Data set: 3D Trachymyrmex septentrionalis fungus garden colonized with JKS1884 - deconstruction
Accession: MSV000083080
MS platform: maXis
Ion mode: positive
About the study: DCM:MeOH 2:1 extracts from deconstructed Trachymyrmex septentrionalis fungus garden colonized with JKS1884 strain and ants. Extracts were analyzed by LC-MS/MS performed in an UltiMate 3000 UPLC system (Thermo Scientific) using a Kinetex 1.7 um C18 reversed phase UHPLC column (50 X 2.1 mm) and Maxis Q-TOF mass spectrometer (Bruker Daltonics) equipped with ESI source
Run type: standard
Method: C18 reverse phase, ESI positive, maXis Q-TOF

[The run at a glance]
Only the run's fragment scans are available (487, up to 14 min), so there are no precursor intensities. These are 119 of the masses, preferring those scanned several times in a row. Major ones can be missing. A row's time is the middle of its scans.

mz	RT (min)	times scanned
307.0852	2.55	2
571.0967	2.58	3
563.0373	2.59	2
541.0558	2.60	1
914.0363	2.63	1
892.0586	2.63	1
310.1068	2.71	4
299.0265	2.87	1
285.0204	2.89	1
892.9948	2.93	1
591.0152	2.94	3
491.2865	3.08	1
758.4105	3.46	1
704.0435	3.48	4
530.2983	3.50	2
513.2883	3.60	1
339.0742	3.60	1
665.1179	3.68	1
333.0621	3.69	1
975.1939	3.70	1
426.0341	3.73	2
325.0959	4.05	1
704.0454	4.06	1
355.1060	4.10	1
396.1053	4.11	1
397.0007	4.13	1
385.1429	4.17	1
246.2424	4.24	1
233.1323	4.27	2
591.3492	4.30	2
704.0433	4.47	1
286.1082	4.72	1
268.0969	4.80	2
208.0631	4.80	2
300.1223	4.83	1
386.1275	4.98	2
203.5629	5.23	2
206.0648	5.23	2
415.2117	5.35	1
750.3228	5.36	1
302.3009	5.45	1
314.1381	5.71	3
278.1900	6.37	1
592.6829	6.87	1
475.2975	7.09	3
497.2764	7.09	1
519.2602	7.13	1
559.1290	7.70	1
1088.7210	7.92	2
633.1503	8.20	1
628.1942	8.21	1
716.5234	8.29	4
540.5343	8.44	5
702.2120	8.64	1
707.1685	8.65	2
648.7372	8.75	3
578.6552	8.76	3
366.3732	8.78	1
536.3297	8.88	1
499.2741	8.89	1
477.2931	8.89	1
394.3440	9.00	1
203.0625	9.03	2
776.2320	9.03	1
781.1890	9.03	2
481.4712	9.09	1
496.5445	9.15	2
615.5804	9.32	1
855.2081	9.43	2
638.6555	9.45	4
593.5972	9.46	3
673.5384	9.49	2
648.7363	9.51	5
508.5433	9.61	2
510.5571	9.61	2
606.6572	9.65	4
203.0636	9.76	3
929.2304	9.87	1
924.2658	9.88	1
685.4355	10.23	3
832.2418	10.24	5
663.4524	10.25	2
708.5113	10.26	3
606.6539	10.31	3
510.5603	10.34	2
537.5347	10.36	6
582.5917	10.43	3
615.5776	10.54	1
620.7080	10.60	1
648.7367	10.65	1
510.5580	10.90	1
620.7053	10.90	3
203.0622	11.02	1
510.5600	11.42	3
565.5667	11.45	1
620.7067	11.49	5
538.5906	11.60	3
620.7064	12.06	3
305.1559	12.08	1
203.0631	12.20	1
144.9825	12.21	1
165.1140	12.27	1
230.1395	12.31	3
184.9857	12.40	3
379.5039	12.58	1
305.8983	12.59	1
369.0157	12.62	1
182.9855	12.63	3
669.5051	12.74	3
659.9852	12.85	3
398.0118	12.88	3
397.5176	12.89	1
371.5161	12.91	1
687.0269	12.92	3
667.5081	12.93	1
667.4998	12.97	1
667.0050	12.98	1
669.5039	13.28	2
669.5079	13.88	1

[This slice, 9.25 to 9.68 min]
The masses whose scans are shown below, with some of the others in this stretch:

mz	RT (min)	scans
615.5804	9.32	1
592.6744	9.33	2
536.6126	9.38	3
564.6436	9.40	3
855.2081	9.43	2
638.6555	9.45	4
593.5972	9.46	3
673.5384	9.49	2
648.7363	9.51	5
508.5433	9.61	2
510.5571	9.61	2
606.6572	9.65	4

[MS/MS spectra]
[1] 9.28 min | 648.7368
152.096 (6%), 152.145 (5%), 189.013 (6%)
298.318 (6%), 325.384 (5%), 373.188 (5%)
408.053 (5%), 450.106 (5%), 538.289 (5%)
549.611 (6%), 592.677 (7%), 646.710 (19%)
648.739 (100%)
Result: Best ion formula, uncertain: C45H94N+. This scan alone may not settle the call.

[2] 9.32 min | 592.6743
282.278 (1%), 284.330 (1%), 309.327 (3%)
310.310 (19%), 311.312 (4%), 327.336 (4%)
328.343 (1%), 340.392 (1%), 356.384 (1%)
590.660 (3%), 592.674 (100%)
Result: Best ion formula, uncertain: C41H86N+.

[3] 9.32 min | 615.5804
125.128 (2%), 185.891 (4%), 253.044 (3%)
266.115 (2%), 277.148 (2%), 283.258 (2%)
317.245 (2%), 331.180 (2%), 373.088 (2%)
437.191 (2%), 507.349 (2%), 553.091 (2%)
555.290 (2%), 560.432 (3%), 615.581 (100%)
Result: Ion formula C38H76N2NaO2+; adduct and structure open. This ion alone may not settle the call.

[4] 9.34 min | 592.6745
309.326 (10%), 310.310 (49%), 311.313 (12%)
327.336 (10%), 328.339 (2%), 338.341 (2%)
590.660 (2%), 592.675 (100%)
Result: Best ion formula, uncertain: C41H86N+.

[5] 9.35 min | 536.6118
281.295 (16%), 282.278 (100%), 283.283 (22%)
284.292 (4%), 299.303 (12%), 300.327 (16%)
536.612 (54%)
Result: Best ion formula, uncertain: C37H78N+. Much of the strong signal is not assigned to this ion.

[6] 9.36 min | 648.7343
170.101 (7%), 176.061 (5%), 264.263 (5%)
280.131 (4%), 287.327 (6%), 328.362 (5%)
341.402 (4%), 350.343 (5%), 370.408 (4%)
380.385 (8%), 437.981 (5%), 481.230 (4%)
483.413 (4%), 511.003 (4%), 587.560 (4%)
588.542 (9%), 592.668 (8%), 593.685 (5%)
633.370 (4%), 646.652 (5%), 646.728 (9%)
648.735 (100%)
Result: Best ion formula, uncertain: C45H94N+. This scan alone may not settle the call.

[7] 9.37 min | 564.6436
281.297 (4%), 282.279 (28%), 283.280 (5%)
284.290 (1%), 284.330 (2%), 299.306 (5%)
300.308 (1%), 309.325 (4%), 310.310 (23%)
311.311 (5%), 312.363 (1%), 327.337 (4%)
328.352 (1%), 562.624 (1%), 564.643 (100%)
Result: Ion formula C39H82N+; adduct and structure open. This scan alone may not settle the call.

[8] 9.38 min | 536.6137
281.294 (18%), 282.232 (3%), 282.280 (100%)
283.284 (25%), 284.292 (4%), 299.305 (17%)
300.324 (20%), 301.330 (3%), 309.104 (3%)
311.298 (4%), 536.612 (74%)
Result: Best ion formula, uncertain: C37H78N+. Much of the strong signal is not assigned to this ion.

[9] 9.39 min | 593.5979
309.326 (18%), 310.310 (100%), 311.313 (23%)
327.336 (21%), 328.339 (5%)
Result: Likely CCCCCCCCCCCCCCCCCC(=O)NCCNC(=O)CCCCCCCCCCCCCCCCC or a close isomer (C38H76N2O2, [M+H]+). (p = 0.75). Class: Fatty Acyls.
Fragment ions: 309.326 C20H41N2+; 310.310 C20H40NO+; 327.336 C20H43N2O+

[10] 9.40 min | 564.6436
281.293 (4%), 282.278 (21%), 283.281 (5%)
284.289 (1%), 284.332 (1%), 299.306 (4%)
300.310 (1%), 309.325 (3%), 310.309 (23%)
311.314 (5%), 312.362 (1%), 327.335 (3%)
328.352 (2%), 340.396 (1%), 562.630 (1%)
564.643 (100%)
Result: Ion formula C39H82N+; adduct and structure open. This scan alone may not settle the call.

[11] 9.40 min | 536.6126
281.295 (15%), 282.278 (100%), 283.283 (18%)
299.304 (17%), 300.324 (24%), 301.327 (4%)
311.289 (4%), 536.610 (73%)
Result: Best ion formula, uncertain: C37H78N+. Much of the strong signal is not assigned to this ion.

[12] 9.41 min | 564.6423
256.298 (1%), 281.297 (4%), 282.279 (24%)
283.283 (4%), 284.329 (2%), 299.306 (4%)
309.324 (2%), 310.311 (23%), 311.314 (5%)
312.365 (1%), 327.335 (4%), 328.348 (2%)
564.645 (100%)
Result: Best ion formula, uncertain: C39H82N+. This scan alone may not settle the call.

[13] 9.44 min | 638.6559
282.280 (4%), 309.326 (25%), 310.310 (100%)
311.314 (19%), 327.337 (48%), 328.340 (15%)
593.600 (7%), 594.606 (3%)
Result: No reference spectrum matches. Ranked ion formulas (unconfirmed): C40H84N3O2+, score 0.21.

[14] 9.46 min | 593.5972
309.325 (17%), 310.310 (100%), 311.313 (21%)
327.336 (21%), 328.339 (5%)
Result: Likely CCCCCCCCCCCCCCCCCC(=O)NCCNC(=O)CCCCCCCCCCCCCCCCC or a close isomer (C38H76N2O2, [M+H]+). (p = 0.75).
Fragment ions: 309.325 C20H41N2+; 310.310 C20H40NO+

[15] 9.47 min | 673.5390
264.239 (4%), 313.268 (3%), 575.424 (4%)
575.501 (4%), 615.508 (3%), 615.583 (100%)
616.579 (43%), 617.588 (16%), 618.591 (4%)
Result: Reads as inorganic or metal-containing ion. (p = 0.65)

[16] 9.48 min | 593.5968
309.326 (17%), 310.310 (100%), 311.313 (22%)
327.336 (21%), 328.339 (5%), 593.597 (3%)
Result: Likely CCCCCCCCCCCCCCCCCC(=O)NCCNC(=O)CCCCCCCCCCCCCCCCC or a close isomer (C38H76N2O2, [M+H]+). (p = 0.75). Class: Fatty Acyls.
Fragment ions: 309.326 C20H41N2+; 310.310 C20H40NO+; 327.336 C20H43N2O+; 593.597 precursor

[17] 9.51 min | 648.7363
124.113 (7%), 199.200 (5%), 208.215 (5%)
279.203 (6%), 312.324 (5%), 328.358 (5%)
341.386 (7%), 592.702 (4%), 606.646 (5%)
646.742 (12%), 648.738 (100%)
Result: Best ion formula, uncertain: C45H94N+. This scan alone may not settle the call.

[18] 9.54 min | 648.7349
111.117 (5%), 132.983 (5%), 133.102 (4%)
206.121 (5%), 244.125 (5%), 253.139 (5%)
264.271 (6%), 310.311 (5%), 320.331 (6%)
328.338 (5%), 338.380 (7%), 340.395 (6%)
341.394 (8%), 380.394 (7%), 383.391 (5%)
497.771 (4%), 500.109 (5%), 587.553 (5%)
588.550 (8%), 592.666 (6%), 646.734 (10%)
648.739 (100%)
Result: Best ion formula, uncertain: C45H94N+. This scan alone may not settle the call.

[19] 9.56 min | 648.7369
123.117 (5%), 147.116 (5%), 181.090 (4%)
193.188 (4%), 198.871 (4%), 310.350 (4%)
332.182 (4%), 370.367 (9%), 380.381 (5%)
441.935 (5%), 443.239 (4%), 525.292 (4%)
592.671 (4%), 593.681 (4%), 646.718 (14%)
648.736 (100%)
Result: Best ion formula, uncertain: C45H94N+. This scan alone may not settle the call.

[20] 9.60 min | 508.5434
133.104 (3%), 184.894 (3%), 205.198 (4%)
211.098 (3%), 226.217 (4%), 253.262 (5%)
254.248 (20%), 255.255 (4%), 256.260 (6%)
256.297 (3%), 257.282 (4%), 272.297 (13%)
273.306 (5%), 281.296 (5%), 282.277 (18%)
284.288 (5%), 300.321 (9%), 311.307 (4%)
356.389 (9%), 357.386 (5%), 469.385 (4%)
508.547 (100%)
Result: Best ion formula, uncertain: C34H70NO+.

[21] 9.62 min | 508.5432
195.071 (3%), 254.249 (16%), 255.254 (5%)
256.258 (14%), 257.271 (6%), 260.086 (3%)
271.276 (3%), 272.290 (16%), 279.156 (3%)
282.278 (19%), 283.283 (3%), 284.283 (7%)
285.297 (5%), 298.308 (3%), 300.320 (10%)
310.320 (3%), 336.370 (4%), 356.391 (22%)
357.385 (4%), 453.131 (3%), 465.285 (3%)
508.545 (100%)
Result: Best ion formula, uncertain: C34H70NO+.

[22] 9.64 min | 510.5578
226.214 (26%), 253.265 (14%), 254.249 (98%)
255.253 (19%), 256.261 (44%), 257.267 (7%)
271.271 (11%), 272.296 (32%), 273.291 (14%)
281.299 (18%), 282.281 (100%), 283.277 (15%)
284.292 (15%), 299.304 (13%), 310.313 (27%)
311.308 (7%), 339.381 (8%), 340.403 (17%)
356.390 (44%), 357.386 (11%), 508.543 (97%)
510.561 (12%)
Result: Best ion formula, uncertain: C34H72NO+. This scan alone may not settle the call.

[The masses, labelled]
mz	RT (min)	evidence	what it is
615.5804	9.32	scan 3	probably C38H76N2NaO2+
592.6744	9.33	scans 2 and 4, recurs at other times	tentatively C41H86N+ (perhaps background, or a peak's tail)
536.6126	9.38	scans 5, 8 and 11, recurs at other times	tentatively C37H78N+ (the spectrum may be mixed) (perhaps background, or a peak's tail)
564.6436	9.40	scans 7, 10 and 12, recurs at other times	probably C39H82N+ (perhaps background, or a peak's tail)
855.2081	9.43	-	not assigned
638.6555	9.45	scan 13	not assigned
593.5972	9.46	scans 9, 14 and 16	likely CCCCCCCCCCCCCCCCCC(=O)NCCNC(=O)CCCCCCCCCCCCCCCCC or an isomer, C38H76N2O2 [M+H]+, usually a lab contaminant
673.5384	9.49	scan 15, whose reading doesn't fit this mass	not assigned
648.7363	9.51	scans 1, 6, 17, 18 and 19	tentatively C45H94N+
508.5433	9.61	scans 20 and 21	tentatively C34H70NO+
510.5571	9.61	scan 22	tentatively C34H72NO+
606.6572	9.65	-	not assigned